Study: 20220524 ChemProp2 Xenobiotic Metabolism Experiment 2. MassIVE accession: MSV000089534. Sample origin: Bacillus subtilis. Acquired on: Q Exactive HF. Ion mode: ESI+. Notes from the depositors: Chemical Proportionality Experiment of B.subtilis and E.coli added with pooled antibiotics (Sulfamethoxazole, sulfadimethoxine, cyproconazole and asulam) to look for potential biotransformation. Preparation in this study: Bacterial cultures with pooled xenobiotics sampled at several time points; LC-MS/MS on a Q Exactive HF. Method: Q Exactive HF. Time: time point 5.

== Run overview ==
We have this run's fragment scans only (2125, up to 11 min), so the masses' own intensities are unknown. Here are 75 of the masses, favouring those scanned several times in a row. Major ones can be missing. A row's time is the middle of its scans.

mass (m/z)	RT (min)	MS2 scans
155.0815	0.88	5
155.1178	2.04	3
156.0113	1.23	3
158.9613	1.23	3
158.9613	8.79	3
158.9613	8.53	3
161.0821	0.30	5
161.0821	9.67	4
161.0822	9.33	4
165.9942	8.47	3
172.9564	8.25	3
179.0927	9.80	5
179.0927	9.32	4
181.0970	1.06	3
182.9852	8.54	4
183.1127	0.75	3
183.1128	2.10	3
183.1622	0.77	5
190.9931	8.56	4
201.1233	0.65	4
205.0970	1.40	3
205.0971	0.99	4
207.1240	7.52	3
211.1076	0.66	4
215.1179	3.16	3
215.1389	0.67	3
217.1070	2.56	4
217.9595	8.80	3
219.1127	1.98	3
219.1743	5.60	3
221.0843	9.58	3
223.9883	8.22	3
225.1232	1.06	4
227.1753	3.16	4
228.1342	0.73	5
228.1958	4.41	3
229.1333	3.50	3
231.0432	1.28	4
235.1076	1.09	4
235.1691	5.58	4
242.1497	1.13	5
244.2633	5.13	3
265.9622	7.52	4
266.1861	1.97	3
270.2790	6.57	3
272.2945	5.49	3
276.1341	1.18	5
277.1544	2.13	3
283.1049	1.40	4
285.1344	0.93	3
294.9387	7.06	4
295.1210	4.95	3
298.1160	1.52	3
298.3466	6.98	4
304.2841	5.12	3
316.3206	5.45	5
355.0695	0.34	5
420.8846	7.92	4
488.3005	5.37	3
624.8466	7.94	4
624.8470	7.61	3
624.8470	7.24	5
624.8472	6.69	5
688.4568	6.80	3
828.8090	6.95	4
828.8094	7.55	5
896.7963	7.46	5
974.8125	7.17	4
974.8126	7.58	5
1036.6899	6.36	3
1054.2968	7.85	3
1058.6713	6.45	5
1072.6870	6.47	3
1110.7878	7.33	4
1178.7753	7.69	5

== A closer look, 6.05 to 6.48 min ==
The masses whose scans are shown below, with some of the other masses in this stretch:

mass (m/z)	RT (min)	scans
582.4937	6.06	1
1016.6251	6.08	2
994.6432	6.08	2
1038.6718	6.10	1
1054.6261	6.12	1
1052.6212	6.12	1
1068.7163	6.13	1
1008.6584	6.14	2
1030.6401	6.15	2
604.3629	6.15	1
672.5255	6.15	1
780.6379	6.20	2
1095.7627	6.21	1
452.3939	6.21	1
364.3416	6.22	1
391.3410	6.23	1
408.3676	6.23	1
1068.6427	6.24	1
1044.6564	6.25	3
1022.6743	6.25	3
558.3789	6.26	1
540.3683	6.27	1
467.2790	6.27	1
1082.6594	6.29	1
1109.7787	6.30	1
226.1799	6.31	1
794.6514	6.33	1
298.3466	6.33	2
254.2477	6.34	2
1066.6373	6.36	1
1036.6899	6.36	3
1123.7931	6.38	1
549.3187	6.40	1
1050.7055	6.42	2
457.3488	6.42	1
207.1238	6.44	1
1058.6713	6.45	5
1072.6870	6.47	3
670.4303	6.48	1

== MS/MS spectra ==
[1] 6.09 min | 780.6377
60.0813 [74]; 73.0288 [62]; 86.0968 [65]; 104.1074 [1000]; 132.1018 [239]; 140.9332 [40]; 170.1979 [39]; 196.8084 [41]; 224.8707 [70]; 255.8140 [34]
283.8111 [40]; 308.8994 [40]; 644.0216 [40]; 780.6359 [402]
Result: Likely formula C46H86NO8 ([M]+, ion C46H86NO8+). Likely class: Glycerolipids.
Peak assignments: 60.0813 = C3H10N+ | 73.0288 = C3H5O2+ | 86.0968 = C5H12N+ | 104.1074 = C5H14NO+ | 132.1018 = C6H14NO2+ | 780.6359 = C46H86NO8+ precursor

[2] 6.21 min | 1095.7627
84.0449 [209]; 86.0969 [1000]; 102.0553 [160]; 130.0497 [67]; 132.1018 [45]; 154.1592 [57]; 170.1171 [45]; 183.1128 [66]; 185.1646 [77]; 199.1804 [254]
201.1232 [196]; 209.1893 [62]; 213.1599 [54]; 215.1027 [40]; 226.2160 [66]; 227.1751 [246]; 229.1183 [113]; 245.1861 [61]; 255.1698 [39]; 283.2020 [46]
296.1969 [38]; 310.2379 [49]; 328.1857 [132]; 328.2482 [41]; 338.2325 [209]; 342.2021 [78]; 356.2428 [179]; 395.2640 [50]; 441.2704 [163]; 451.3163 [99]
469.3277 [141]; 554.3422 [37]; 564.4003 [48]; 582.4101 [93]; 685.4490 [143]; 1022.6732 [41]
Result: Best ion formula, uncertain: C56H103N8O13+.
Peak assignments: 84.0449 = C4H6NO+ | 86.0969 = C5H12N+ | 102.0553 = C4H8NO2+ | 130.0497 = C5H8NO3+ | 132.1018 = C6H14NO2+ | 154.1592 = C10H20N+ | 170.1171 = C9H16NO2+ | 183.1128 = C9H15N2O2+ | 185.1646 = C10H21N2O+ | 199.1804 = C11H23N2O+ | 201.1232 = C9H17N2O3+ | 209.1893 = C14H25O+ | 213.1599 = C11H21N2O2+ | 215.1027 = C9H15N2O4+ | 226.2160 = C14H28NO+ | 227.1751 = C12H23N2O2+ | 229.1183 = C10H17N2O4+ | 245.1861 = C12H25N2O3+ | 283.2020 = C15H27N2O3+ | 310.2379 = C18H32NO3+ | 328.1857 = C13H24N6O4+• | 328.2482 = C18H34NO4+ | 338.2325 = C19H32NO4+ | 342.2021 = C16H28N3O5+ | 356.2428 = C19H34NO5+ | 395.2640 = C19H39O8+ | 451.3163 = C25H43N2O5+ | 1022.6732 = C52H92N7O13+ loss of C4H11N

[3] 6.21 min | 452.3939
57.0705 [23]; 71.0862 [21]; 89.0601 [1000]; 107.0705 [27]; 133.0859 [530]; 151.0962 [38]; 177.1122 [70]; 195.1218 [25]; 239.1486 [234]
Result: [M+NH4]+ of C24H50O6; probably CCCCCCCCCCCCCCOCCOCCOCCOCCOCCO or a near isomer. Likely class: Organooxygen compounds.
Peak assignments: 239.1486 = C10H23O6+

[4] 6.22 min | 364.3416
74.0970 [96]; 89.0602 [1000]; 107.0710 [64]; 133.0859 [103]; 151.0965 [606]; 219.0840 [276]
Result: Tentatively 2-[2-(2-tetradecoxyethoxy)ethoxy]ethanol, CCCCCCCCCCCCCCOCCOCCOCCO or a related isomer (C20H42O4, [M+NH4]+). Likely class: Organooxygen compounds.
Peak assignments: 107.0710 = C4H11O3+ | 151.0965 = C6H15O4+

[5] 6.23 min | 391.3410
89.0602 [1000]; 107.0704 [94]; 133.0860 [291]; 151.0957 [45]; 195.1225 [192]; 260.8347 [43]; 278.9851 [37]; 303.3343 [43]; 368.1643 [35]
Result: [M+H]+ of C22H46O5; probably 2-[2-[2-(2-tetradecoxyethoxy)ethoxy]ethoxy]ethanol, CCCCCCCCCCCCCCOCCOCCOCCOCCO or a near isomer. Likely class: Organooxygen compounds.
Peak assignments: 107.0704 = C4H11O3+ | 151.0957 = C6H15O4+ | 195.1225 = C8H19O5+

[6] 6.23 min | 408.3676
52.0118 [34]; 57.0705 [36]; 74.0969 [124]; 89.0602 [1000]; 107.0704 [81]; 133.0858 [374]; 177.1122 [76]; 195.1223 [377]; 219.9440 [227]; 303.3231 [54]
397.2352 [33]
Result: Elutes with scan 5, and together they fit one molecule, C22H46O5, as [M+H]+ there and [M+NH4]+ here. Tentatively 2-[2-[2-(2-tetradecoxyethoxy)ethoxy]ethoxy]ethanol, CCCCCCCCCCCCCCOCCOCCOCCOCCO or a related isomer (C22H46O5, [M+NH4]+). Likely class: Organooxygen compounds.
Peak assignments: 107.0704 = C4H11O3+ | 195.1223 = C8H19O5+

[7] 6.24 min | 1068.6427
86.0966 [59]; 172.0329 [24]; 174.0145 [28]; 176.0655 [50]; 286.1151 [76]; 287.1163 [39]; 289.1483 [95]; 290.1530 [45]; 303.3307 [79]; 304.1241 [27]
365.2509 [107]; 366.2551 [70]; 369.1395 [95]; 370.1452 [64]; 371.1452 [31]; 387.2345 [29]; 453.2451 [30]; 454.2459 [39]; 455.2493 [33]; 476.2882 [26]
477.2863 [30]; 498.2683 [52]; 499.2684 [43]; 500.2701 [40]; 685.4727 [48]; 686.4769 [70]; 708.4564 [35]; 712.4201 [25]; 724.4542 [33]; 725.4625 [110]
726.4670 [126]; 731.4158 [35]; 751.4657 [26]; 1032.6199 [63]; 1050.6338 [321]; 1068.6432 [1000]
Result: Losses from the precursor: H2O to 1050.6338. Small ions: 86.0966 C5H12N+.

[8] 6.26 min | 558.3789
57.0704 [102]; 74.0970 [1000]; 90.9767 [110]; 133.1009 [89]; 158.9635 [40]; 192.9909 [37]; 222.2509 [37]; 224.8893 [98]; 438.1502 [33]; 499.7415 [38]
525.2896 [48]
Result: Small ions: 133.1009 C10H13+, 74.0970 C4H12N+, 57.0704 C4H9+. Tentative formulas, best first: C33H52NO6+ 0.50.

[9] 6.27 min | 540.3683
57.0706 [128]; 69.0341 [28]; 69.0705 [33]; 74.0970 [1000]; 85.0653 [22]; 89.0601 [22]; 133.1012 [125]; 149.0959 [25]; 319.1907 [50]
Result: Formula only (level 4): ion C33H50NO5+; adduct uncertain.
Peak assignments: 57.0706 = C4H9+ | 74.0970 = C4H12N+ | 133.1012 = C10H13+ | 319.1907 = C19H27O4+

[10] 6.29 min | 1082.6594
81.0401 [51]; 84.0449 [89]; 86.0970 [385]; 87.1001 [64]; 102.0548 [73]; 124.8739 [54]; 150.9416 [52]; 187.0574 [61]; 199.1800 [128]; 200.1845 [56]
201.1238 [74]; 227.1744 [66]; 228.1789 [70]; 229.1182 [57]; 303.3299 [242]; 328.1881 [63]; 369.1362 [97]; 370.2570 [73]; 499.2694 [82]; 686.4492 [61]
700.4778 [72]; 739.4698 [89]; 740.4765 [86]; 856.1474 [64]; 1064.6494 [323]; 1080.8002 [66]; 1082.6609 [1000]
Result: Best ion formula, uncertain: C53H92N7O16+.
Peak assignments: 84.0449 = C4H6NO+ | 86.0970 = C5H12N+ | 102.0548 = C4H8NO2+ | 199.1800 = C11H23N2O+ | 201.1238 = C9H17N2O3+ | 229.1182 = C10H17N2O4+ | 370.2570 = C16H32N7O3+ | 739.4698 = C34H67N4O13+ | 1064.6494 = C53H90N7O15+ loss of H2O | 1082.6609 = C53H92N7O16+ precursor

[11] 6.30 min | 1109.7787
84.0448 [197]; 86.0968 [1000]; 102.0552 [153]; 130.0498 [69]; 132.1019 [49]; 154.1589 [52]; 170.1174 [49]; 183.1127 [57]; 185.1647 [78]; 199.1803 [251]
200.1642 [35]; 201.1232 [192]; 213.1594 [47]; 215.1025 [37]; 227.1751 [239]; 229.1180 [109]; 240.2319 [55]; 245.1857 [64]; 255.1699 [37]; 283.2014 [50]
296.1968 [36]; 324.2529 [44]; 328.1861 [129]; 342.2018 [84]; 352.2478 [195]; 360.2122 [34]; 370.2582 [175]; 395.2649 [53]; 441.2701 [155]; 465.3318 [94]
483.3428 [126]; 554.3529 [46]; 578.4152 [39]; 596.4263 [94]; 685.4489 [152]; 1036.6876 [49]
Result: Likely formula C57H101N7O13 ([M+NH4]+, ion C57H105N8O13+). Likely class: Peptidomimetics.
Peak assignments: 84.0448 = C4H6NO+ | 86.0968 = C5H12N+ | 102.0552 = C4H8NO2+ | 130.0498 = C5H8NO3+ | 132.1019 = C6H14NO2+ | 154.1589 = C10H20N+ | 170.1174 = C9H16NO2+ | 183.1127 = C9H15N2O2+ | 185.1647 = C10H21N2O+ | 199.1803 = C11H23N2O+ | 201.1232 = C9H17N2O3+ | 213.1594 = C11H21N2O2+ | 227.1751 = C12H23N2O2+ | 229.1180 = C10H17N2O4+ | 240.2319 = C15H30NO+ | 245.1857 = C12H25N2O3+ | 283.2014 = C15H27N2O3+ | 324.2529 = C19H34NO3+ | 328.1861 = C15H26N3O5+ | 342.2018 = C16H28N3O5+ | 352.2478 = C20H34NO4+ | 370.2582 = C20H36NO5+ | 465.3318 = C26H45N2O5+ | 483.3428 = C26H47N2O6+ | 1036.6876 = C53H94N7O13+ loss of C4H11N

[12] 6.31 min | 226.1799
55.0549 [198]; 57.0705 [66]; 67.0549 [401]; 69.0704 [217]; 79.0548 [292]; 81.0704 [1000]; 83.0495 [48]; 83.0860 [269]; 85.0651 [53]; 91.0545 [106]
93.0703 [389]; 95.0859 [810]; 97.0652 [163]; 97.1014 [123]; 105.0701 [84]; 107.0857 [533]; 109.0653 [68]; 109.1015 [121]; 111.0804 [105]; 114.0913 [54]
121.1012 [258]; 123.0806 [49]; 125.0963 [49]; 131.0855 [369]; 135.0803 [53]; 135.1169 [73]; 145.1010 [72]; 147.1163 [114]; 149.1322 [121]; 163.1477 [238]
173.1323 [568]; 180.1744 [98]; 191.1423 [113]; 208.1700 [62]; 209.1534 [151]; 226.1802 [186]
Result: Level 3: related to the [M+H-H2O]+ ion of Brassylic acid, O=C(O)CCCCCCCCCCCC(=O)O, with +HN -O (-0.9840 Da). Ion formula C13H24NO2+. Suggests O replaced by NH (such as acid to amide). Treat the relationship as a lead only.
Peak assignments: 79.0548 = C6H7+ | 81.0704 = C6H9+ | 83.0495 = C5H7O+ | 83.0860 = C6H11+ | 85.0651 = C5H9O+ | 91.0545 = C7H7+ | 93.0703 = C7H9+ | 95.0859 = C7H11+ | 97.0652 = C6H9O+ | 97.1014 = C7H13+ | 105.0701 = C8H9+ | 107.0857 = C8H11+ | 109.1015 = C8H13+ | 111.0804 = C7H11O+ | 114.0913 = C6H12NO+ | 121.1012 = C9H13+ | 125.0963 = C8H13O+ | 131.0855 = C10H11+ | 135.1169 = C10H15+ loss of C3H9NO2 | 145.1010 = C11H13+ | 147.1163 = C11H15+ | 149.1322 = C11H17+ loss of C2H7NO2 | 163.1477 = C12H19+ loss of CH5NO2 | 173.1323 = C13H17+ loss of 2 H2O + NH3 | 180.1744 = C12H22N+ loss of CH2O2 | 191.1423 = C13H19O+ loss of H2O + NH3 | 208.1700 = C13H22NO+ loss of H2O | 209.1534 = C13H21O2+ loss of NH3 | 226.1802 = C13H24NO2+ precursor

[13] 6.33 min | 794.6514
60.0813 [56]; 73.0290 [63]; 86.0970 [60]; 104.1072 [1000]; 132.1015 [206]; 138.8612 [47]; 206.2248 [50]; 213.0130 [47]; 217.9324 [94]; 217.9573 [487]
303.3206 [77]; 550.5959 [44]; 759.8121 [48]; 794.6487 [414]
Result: Small ions: 104.1072 C5H14NO+, 86.0970 C5H12N+, 73.0290 C3H5O2+, 60.0813 C3H10N+.

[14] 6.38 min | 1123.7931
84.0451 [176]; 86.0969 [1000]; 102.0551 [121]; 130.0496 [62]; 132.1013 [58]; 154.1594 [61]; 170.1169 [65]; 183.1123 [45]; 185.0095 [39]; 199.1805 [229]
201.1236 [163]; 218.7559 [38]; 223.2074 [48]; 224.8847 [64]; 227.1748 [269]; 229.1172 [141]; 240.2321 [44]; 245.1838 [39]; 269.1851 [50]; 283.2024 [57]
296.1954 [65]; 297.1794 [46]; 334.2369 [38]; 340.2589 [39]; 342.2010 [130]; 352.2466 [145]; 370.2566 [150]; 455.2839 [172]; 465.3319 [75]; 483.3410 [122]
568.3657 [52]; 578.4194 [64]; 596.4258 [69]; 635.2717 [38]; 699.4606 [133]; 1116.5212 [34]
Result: Likely formula C58H103N7O13 ([M+NH4]+, ion C58H107N8O13+).
Peak assignments: 84.0451 = C4H6NO+ | 86.0969 = C5H12N+ | 102.0551 = C4H8NO2+ | 130.0496 = C5H8NO3+ | 132.1013 = C6H14NO2+ | 154.1594 = C10H20N+ | 170.1169 = C9H16NO2+ | 183.1123 = C9H15N2O2+ | 199.1805 = C11H23N2O+ | 201.1236 = C9H17N2O3+ | 227.1748 = C12H23N2O2+ | 229.1172 = C8H15N5O3+• | 240.2321 = C15H30NO+ | 283.2024 = C15H27N2O3+ | 352.2466 = C16H30N7O2+ | 370.2566 = C16H32N7O3+ | 465.3319 = C26H45N2O5+

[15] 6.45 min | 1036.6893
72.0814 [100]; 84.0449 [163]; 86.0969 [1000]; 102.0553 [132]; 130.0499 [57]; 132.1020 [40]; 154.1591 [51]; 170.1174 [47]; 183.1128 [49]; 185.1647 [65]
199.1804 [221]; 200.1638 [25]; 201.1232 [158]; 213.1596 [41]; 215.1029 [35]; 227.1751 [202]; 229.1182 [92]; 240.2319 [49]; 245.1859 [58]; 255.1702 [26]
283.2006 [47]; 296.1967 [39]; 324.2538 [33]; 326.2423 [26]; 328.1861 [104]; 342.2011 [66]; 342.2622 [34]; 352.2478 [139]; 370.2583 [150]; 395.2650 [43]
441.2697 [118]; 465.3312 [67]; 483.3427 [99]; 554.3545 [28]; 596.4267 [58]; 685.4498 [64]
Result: Likely formula C53H93N7O13 ([M+H]+, ion C53H94N7O13+).
Peak assignments: 72.0814 = C4H10N+ | 84.0449 = C4H6NO+ | 86.0969 = C5H12N+ | 102.0553 = C4H8NO2+ | 130.0499 = C5H8NO3+ | 132.1020 = C6H14NO2+ | 154.1591 = C10H20N+ | 170.1174 = C9H16NO2+ | 183.1128 = C9H15N2O2+ | 185.1647 = C10H21N2O+ | 199.1804 = C11H23N2O+ | 201.1232 = C9H17N2O3+ | 213.1596 = C11H21N2O2+ | 227.1751 = C12H23N2O2+ | 229.1182 = C10H17N2O4+ | 240.2319 = C15H30NO+ | 245.1859 = C12H25N2O3+ | 328.1861 = C15H26N3O5+ | 352.2478 = C20H34NO4+ | 370.2583 = C20H36NO5+ | 483.3427 = C26H47N2O6+

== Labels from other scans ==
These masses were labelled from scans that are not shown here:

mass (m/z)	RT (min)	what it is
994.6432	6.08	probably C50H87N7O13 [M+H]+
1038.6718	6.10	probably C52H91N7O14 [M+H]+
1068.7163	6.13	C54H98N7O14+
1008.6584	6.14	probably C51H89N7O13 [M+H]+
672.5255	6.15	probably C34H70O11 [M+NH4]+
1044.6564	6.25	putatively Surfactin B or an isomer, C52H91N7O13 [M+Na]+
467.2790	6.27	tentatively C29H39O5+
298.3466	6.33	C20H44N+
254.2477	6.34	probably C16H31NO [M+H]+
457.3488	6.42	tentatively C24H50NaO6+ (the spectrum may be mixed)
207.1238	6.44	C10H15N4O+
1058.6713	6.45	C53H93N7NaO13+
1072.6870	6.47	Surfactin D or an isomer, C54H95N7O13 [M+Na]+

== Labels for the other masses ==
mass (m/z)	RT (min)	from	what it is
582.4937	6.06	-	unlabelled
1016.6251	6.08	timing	probably [M+Na]+ of the molecule that gives 994.6432 (C50H87N7O13)
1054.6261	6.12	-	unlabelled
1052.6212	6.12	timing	probably [M+2Na-H]+ of the molecule that gives 1008.6584 (C51H89N7O13)
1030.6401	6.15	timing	probably [M+Na]+ of the molecule that gives 1008.6584 (C51H89N7O13)
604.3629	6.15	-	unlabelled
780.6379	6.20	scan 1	probably C46H86NO8 [M]+
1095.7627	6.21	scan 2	tentatively C56H103N8O13+
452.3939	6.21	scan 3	likely CCCCCCCCCCCCCCOCCOCCOCCOCCOCCO or an isomer, C24H50O6 [M+NH4]+, usually a lab contaminant
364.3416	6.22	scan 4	tentatively 2-[2-(2-tetradecoxyethoxy)ethoxy]ethanol or an isomer, C20H42O4 [M+NH4]+, usually a lab contaminant
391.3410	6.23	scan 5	likely 2-[2-[2-(2-tetradecoxyethoxy)ethoxy]ethoxy]ethanol or an isomer, C22H46O5 [M+H]+, usually a lab contaminant
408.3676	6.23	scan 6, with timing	probably [M+NH4]+ of the molecule that gives 391.3410 (C22H46O5), usually a lab contaminant
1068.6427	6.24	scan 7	unlabelled
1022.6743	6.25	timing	probably [M+H]+ of the molecule that gives 1044.6564 (putatively Surfactin B or an isomer)
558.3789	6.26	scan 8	unlabelled
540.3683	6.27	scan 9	C33H50NO5+
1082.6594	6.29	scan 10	tentatively C53H92N7O16+
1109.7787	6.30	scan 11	probably C57H101N7O13 [M+NH4]+
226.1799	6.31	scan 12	C13H24NO2+
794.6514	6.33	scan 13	unlabelled
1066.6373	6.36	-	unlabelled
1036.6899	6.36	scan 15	probably C53H93N7O13 [M+H]+
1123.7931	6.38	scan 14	probably C58H103N7O13 [M+NH4]+
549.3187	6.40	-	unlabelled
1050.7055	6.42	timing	probably [M+H]+ of the molecule that gives 1072.6870 (Surfactin D or an isomer)
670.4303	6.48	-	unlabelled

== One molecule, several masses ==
- At 6.08 min, 2 masses probably come from one molecule, C50H87N7O13: 994.6432 [M+H]+ and 1016.6251 [M+Na]+.
- At 6.14 min, 3 masses probably come from one molecule, C51H89N7O13: 1008.6584 [M+H]+, 1030.6401 [M+Na]+ and 1052.6212 [M+2Na-H]+.
- At 6.23 min, 2 masses probably come from one molecule, likely 2-[2-[2-(2-tetradecoxyethoxy)ethoxy]ethoxy]ethanol or an isomer (C22H46O5), usually a lab contaminant: 391.3410 [M+H]+ and 408.3676 [M+NH4]+.
- At 6.25 min, 2 masses probably come from one molecule, putatively Surfactin B or an isomer (C52H91N7O13): 1044.6564 [M+Na]+ and 1022.6743 [M+H]+.
- At 6.47 min, 2 masses probably come from one molecule, Surfactin D or an isomer (C54H95N7O13): 1072.6870 [M+Na]+ and 1050.7055 [M+H]+.